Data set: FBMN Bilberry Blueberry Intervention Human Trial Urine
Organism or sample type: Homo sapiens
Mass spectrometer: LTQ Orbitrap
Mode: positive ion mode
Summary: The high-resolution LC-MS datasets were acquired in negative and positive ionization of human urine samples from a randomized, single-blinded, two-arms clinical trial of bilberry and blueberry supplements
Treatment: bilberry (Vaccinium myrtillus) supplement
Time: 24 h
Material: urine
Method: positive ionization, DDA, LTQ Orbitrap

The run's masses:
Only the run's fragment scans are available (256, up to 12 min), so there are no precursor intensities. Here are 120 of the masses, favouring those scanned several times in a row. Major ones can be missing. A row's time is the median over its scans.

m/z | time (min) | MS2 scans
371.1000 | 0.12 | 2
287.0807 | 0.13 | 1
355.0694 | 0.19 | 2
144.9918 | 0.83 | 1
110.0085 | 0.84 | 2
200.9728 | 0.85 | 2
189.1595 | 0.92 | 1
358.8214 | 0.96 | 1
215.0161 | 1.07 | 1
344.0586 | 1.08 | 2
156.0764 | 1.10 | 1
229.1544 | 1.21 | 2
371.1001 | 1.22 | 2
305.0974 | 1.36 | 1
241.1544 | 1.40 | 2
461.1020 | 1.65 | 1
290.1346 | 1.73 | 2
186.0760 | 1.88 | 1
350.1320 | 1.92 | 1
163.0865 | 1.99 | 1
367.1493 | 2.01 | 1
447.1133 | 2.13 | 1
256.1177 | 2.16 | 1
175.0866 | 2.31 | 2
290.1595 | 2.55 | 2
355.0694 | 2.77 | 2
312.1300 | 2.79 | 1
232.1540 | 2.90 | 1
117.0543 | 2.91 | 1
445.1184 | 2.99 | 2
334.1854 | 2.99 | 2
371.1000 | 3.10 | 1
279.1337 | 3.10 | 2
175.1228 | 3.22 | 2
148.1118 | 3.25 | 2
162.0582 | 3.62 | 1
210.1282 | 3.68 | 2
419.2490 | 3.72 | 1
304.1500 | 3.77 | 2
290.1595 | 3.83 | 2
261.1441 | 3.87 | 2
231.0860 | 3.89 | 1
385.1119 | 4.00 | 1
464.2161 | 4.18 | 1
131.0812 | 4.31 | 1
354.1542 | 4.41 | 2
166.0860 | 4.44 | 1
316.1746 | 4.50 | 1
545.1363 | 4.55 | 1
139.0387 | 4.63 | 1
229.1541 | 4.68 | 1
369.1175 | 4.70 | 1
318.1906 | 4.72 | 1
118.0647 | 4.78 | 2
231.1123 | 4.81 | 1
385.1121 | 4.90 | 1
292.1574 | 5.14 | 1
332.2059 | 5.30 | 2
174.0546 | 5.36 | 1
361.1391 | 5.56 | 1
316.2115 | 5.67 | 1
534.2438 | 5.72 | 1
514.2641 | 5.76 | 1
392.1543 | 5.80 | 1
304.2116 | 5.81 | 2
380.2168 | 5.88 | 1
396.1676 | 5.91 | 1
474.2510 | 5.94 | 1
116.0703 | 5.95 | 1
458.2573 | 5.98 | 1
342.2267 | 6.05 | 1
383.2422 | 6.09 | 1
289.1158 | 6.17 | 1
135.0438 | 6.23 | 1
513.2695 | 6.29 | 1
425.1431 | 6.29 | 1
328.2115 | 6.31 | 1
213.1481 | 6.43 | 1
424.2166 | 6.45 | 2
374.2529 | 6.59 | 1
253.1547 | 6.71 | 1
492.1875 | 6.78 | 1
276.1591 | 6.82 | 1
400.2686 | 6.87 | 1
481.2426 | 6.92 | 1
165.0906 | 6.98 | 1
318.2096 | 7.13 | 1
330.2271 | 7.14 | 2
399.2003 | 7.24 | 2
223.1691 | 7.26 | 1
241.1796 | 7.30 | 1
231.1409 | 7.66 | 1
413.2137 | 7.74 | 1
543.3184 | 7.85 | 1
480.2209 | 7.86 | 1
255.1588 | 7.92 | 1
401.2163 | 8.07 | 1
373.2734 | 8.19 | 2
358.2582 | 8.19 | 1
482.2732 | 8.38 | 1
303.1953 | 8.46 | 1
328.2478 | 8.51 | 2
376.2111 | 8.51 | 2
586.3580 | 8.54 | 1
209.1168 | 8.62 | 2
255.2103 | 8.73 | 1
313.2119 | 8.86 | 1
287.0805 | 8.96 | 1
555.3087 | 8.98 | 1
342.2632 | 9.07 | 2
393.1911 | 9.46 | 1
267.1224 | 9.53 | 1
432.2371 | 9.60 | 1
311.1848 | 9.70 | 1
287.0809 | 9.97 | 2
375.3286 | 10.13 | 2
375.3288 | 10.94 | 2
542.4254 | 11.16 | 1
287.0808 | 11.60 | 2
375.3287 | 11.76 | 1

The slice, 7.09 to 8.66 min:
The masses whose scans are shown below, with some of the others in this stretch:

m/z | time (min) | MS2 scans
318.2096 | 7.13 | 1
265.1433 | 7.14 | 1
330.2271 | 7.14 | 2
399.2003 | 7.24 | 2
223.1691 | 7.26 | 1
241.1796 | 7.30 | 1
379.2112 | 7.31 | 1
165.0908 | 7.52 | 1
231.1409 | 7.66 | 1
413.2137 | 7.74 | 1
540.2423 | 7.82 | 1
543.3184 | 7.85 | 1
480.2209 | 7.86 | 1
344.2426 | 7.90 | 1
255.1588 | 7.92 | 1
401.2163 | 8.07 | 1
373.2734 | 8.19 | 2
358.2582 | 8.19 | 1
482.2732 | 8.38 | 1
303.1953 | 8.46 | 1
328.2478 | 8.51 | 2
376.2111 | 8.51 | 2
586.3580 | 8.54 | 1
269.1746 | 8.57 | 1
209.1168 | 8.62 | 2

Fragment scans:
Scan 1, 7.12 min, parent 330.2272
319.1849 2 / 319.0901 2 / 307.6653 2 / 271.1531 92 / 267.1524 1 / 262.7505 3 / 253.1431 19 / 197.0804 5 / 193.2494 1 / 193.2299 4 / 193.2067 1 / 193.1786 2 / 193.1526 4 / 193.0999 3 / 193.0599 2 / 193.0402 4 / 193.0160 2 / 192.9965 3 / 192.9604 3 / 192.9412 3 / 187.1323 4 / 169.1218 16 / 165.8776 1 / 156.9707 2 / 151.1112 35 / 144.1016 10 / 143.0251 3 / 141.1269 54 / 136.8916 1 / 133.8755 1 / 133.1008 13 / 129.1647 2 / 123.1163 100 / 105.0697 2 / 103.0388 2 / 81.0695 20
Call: The ion is C17H32NO5+.
Peaks:
271.1531: C14H23O5+ (loss of C3H9N)
253.1431: C14H21O4+
187.1323: C10H19O3+
169.1218: C10H17O2+
151.1112: C10H15O+
144.1016: C7H14NO2+
141.1269: C9H17O+
133.1008: C10H13+
123.1163: C9H15+
81.0695: C6H9+

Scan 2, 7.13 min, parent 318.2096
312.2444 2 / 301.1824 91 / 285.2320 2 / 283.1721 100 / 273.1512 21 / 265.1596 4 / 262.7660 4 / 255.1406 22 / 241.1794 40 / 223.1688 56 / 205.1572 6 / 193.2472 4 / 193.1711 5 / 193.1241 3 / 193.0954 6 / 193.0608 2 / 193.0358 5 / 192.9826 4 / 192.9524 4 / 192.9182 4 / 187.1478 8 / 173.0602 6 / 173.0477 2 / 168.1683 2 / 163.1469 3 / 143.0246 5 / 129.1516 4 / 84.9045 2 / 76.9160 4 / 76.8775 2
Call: The ion is C16H32NO3S+.
Peaks:
301.1824: C16H29O3S+ (loss of NH3)
283.1721: C16H27O2S+ (loss of H2O + NH3)
273.1512: C14H25O3S+ (loss of C2H7N)
255.1406: C14H23O2S+
241.1794: C14H25O3+ (loss of C2H7NS)
223.1688: C14H23O2+
187.1478: C14H19+

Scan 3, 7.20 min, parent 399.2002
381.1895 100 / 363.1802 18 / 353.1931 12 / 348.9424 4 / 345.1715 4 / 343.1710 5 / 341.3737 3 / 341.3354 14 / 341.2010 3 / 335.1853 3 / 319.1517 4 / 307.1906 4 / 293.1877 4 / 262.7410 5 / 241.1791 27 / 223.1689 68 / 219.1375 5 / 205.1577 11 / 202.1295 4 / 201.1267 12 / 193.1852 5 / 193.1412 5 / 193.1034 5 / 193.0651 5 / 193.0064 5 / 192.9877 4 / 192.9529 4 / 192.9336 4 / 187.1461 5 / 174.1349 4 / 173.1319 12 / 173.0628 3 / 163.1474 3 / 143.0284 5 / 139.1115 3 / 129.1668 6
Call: Ion C20H31O8+, likely [M+H]+ of C20H30O8; structure open.
Peaks:
381.1895: C20H29O7+ (loss of H2O)
363.1802: C20H27O6+ (loss of 2 H2O)
307.1906: C18H27O4+ (loss of C2H4O4)
241.1791: C14H25O3+
223.1689: C14H23O2+
219.1375: C14H19O2+
205.1577: C14H21O+
201.1267: C14H17O+
193.0651: C14H9O+
173.1319: C13H17+

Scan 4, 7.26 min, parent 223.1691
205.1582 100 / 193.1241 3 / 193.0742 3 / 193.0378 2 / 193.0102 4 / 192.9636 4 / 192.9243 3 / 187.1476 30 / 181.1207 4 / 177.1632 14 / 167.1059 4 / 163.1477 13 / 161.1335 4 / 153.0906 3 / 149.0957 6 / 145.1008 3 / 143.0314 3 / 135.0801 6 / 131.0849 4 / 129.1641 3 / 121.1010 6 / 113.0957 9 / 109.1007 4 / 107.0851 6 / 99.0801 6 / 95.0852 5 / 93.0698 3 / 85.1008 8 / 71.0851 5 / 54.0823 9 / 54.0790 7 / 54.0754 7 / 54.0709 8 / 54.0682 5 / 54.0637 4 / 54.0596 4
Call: The ion is C14H23O2+.
Peaks:
205.1582: C14H21O+ (loss of H2O)
187.1476: C14H19+ (loss of 2 H2O)
177.1632: C13H21+ (loss of CH2O2)
163.1477: C12H19+ (loss of C2H4O2)
149.0957: C10H13O+ (loss of C4H10O)
135.0801: C9H11O+ (loss of C5H12O)
121.1010: C9H13+
113.0957: C7H13O+
107.0851: C8H11+
99.0801: C6H11O+
95.0852: C7H11+
85.1008: C6H13+
71.0851: C5H11+

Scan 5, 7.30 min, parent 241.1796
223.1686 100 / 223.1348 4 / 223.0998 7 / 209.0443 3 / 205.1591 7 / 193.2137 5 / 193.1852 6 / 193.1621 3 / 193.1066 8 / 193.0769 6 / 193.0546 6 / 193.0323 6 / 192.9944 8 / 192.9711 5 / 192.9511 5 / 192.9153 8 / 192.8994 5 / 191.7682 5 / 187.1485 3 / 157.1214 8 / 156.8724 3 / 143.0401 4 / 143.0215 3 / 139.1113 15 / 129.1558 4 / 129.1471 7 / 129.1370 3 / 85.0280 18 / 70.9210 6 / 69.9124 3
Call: Ion C14H25O3+, likely [M+H]+ of C14H24O3; structure open.
Peaks:
223.1686: C14H23O2+ (loss of H2O)
205.1591: C14H21O+ (loss of 2 H2O)
157.1214: C9H17O2+ (loss of C5H8O)
139.1113: C9H15O+
85.0280: C4H5O2+

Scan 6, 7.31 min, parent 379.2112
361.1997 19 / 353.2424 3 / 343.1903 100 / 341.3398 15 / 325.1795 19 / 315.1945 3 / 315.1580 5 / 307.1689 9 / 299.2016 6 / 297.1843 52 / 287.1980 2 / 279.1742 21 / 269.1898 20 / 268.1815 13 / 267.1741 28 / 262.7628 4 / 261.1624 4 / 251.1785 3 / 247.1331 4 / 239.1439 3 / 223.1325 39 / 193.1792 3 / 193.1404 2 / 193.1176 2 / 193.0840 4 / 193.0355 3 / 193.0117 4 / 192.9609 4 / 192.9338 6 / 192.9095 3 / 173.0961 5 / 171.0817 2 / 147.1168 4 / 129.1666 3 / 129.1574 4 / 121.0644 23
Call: Ion C21H31O6+, likely [M+H]+ of C21H30O6; structure open.
Chance of each structure for C21H30O6 [M+H]+:
CC12CCC(=O)C=C1CCC1C2C(O)CC2(C)C1CCC2(O)C(O)C(=O)O, p=0.28
CC12CCC(=O)C=C1CCC1C2C(O)CC2(C)C1CC(O)C2C(O)C(=O)O, p=0.06
CC12CCC(=O)C=C1CCC1C2C(O)(O)CC2(C)C1CCC2(O)C(=O)CO, p=0.03
something else, p=0.63
Peaks:
361.1997: C21H29O5+ (loss of H2O)
343.1903: C21H27O4+ (loss of 2 H2O)
325.1795: C21H25O3+ (loss of 3 H2O)
315.1580: C19H23O4+
307.1689: C21H23O2+
297.1843: C20H25O2+
279.1742: C20H23O+
269.1898: C19H25O+
268.1815: C19H24O+•
267.1741: C19H23O+
261.1624: C20H21+
223.1325: C13H19O3+
193.0117: C9H5O5+
173.0961: C12H13O+
121.0644: C8H9O+

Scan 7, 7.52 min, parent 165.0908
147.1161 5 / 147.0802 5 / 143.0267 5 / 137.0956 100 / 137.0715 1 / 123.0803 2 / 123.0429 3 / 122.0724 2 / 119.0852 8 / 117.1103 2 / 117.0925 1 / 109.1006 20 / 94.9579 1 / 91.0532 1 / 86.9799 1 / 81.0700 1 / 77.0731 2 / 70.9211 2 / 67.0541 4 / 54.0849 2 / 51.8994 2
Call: The ion is C10H13O2+.
Chance of each structure for C10H12O2 [M+H]+:
Duroquinone, CC1=C(C)C(=O)C(C)=C(C)C1=O, p=0.07
Thymoquinone, CC1=CC(=O)C(C(C)C)=CC1=O, p=0.04
something else, p=0.89
Peaks:
147.0802: C10H11O+ (loss of H2O)
137.0956: C9H13O+ (loss of CO)
119.0852: C9H11+ (loss of CH2O2)
109.1006: C8H13+ (loss of C2O2)
67.0541: C5H7+ (loss of C5H6O2)

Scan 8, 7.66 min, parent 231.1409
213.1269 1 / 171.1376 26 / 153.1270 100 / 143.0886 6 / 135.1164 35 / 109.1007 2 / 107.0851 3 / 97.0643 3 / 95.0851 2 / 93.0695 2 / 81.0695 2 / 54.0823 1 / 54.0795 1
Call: The ion is C12H23O2S+.
Peaks:
171.1376: C10H19O2+ (loss of C2H4S)
153.1270: C10H17O+ (loss of C2H6OS)
143.0886: C8H15S+ (loss of C4H8O2)
135.1164: C10H15+

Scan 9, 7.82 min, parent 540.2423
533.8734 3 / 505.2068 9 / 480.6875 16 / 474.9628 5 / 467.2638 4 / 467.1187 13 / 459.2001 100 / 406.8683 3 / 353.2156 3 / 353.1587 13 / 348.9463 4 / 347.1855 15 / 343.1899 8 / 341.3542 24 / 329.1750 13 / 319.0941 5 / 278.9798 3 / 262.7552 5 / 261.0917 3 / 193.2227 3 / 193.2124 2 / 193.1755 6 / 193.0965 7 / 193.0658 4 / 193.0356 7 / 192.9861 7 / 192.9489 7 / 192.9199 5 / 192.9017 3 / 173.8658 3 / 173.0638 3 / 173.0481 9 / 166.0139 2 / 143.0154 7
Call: Best ion formula, uncertain: C26H38NO11+. This scan alone may not settle the call.
Peaks:
505.2068: C26H33O10+ (loss of H2O + NH3)
459.2001: C25H31O8+
353.1587: C18H25O7+
347.1855: C20H27O5+
343.1899: C21H27O4+
329.1750: C20H25O4+

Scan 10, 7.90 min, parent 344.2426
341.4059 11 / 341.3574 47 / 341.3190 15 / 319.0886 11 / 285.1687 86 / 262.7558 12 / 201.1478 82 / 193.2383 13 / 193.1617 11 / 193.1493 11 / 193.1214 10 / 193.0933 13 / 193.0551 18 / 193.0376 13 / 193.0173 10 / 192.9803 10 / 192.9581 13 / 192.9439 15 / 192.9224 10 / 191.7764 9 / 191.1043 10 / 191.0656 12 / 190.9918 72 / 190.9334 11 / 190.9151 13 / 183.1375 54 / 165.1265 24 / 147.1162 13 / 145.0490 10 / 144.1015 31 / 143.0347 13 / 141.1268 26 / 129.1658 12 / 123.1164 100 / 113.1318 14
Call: Tentatively the lipid CAR 11:1;O (C18H33NO5, [M+H]+).
Peaks:
285.1687: C15H25O5+ (loss of C3H9N)
201.1478: C11H21O3+
183.1375: C11H19O2+
165.1265: C11H17O+
147.1162: C11H15+
145.0490: C6H9O4+
144.1015: C7H14NO2+
141.1268: C9H17O+
123.1164: C9H15+
113.1318: C8H17+

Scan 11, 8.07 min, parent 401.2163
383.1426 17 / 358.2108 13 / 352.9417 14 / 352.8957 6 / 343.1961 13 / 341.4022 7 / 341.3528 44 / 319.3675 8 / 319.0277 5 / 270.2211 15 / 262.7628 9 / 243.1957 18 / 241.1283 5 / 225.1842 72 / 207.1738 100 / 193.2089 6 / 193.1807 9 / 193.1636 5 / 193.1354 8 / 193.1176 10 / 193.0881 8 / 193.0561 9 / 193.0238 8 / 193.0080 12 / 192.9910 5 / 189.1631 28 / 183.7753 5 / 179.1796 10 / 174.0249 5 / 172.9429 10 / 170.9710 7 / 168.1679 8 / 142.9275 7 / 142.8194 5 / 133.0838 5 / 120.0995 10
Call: Ion C20H33O8+, likely [M+H]+ of C20H32O8; structure open.
Peaks:
243.1957: C14H27O3+
241.1283: C9H21O7+
225.1842: C14H25O2+
207.1738: C14H23O+
189.1631: C14H21+
179.1796: C13H23+

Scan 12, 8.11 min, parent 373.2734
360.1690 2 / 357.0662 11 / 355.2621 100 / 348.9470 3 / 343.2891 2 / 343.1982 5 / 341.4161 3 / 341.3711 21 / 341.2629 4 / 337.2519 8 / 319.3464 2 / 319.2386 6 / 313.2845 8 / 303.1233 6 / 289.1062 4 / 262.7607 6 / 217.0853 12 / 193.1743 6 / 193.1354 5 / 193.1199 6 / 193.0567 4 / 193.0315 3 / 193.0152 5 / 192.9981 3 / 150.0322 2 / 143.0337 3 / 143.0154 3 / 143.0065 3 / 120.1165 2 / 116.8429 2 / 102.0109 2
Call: The ion is C24H37O3+.
Chance of each structure for C24H40O5 [M+H-2H2O]+:
Muricholic acid, CC(CCC(=O)O)C1CCC2C3C(O)C(O)C4CC(O)CCC4(C)C3CCC12C, p=0.25
cholic acid, CC(CCC(=O)O)C1CCC2C3C(O)CC4CC(O)CCC4(C)C3CC(O)C12C, p=0.05
something else, p=0.70
Peaks:
355.2621: C24H35O2+ (loss of H2O)
337.2519: C24H33O+ (loss of 2 H2O)
217.0853: C13H13O3+

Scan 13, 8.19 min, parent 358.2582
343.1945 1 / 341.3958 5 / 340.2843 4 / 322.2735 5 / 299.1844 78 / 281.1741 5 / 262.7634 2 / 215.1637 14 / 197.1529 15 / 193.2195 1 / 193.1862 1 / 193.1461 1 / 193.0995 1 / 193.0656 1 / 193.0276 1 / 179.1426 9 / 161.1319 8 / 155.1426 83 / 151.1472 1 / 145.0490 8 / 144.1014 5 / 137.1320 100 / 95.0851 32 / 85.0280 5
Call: The ion is C19H36NO5+.
Peaks:
299.1844: C16H27O5+ (loss of C3H9N)
281.1741: C16H25O4+
215.1637: C12H23O3+
197.1529: C12H21O2+
179.1426: C12H19O+
161.1319: C12H17+
155.1426: C10H19O+
145.0490: C6H9O4+
144.1014: C7H14NO2+
137.1320: C10H17+
95.0851: C7H11+
85.0280: C4H5O2+

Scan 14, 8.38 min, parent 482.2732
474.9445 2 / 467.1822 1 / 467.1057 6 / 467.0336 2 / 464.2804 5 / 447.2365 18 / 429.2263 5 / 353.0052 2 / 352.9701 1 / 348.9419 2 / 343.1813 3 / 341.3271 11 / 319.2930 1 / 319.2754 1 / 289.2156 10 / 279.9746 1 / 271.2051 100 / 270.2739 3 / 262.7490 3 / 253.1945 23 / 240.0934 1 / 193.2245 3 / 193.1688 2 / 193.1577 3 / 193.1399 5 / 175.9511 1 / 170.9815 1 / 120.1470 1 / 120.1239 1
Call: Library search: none. Tentative formulas, best first: C25H40NO8+, score 0.11. Precursor loses H2O + NH3 to 447.2365.

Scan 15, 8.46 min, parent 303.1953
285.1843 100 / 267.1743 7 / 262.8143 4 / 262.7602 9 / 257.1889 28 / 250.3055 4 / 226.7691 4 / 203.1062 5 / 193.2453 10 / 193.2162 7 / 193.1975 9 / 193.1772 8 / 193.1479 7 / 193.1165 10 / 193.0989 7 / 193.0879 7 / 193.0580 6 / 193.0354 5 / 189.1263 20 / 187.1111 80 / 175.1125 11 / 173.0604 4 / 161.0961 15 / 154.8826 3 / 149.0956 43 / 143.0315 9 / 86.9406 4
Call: Ion C19H27O3+, likely [M+H]+ of C19H26O3; structure open.
Chance of each structure for C19H26O3 [M+H]+:
9alpha-hydroxy-androst-4-ene-3,17-dione, CC12CCC3(O)C(CCC4=CC(=O)CCC43C)C1CCC2=O, p=0.14
formestane, CC12CCC3C(CCC4=C(O)C(=O)CCC43C)C1CCC2=O, p=0.07
something else, p=0.79
Peaks:
285.1843: C19H25O2+ (loss of H2O)
267.1743: C19H23O+ (loss of 2 H2O)
257.1889: C18H25O+ (loss of CH2O2)
203.1062: C13H15O2+
189.1263: C13H17O+
187.1111: C13H15O+
161.0961: C11H13O+
149.0956: C10H13O+

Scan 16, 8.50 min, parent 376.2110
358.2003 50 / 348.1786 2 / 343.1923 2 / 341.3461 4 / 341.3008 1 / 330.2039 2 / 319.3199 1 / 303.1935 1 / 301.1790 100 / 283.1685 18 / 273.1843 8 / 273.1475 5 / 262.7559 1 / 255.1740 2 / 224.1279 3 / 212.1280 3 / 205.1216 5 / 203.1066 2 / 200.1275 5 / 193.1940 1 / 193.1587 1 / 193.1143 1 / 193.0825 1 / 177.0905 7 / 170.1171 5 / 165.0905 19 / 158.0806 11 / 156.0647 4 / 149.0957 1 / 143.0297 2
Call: Ion C21H30NO5+, likely [M+H]+ of C21H29NO5; structure open.
Peaks:
358.2003: C21H28NO4+ (loss of H2O)
301.1790: C19H25O3+ (loss of C2H5NO2)
283.1685: C19H23O2+ (loss of C2H7NO3)
273.1843: C18H25O2+
273.1475: C17H21O3+
205.1216: C13H17O2+
200.1275: C10H18NO3+
177.0905: C11H13O2+
170.1171: C9H16NO2+
165.0905: C10H13O2+
158.0806: C7H12NO3+

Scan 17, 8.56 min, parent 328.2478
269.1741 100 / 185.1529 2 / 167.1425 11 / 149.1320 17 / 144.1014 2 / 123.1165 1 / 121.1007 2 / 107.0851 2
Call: The ion is C18H34NO4+.
Peaks:
269.1741: C15H25O4+ (loss of C3H9N)
167.1425: C11H19O+
149.1320: C11H17+

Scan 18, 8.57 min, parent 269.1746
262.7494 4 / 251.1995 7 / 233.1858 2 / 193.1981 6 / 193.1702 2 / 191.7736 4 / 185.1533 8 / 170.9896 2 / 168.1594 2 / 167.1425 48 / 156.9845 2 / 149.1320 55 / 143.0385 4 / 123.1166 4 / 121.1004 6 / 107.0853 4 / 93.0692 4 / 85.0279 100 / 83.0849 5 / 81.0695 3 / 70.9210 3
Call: The ion is C15H25O4+. Possibly formed in the source.
Peaks:
185.1533: C11H21O2+ (loss of C4H4O2)
167.1425: C11H19O+
149.1320: C11H17+
121.1004: C9H13+
107.0853: C8H11+
93.0692: C7H9+
85.0279: C4H5O2+
83.0849: C6H11+

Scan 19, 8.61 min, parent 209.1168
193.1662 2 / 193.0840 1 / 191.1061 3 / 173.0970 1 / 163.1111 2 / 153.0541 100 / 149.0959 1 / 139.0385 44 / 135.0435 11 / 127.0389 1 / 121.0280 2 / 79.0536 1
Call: The ion is C12H17O3+.
Peaks:
153.0541: C8H9O3+ (loss of C4H8)
139.0385: C7H7O3+ (loss of C5H10)
135.0435: C8H7O2+ (loss of C4H10O)

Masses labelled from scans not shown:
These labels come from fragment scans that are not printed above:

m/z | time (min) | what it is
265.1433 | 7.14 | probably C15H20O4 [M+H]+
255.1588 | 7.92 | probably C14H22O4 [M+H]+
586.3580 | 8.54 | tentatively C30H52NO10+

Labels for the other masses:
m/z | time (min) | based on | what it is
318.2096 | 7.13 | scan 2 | C16H32NO3S+
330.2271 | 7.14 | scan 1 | C17H32NO5+
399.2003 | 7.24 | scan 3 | probably C20H30O8 [M+H]+
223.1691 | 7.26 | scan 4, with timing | probably [M+H-H2O]+ of the molecule that gives 241.1796 (C14H24O3)
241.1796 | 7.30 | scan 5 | probably C14H24O3 [M+H]+
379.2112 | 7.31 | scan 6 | probably C21H30O6 [M+H]+
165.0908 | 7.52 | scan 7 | C10H13O2+
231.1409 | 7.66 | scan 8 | C12H23O2S+
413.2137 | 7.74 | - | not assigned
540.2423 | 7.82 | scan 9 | tentatively C26H38NO11+
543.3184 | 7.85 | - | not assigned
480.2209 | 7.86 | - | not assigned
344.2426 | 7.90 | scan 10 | tentatively CAR 11:1;O, C18H33NO5 [M+H]+
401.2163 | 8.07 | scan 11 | probably C20H32O8 [M+H]+
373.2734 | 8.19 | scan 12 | C24H37O3+
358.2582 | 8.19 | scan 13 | C19H36NO5+
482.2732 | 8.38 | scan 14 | not assigned
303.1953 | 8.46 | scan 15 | probably C19H26O3 [M+H]+
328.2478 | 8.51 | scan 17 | C18H34NO4+
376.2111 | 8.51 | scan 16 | probably C21H29NO5 [M+H]+
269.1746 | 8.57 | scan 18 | C15H25O4+
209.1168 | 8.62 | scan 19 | C12H17O3+

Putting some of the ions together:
- At 7.30 min, 2 masses probably come from one molecule, C14H24O3: 241.1796 [M+H]+ and 223.1691 [M+H-H2O]+.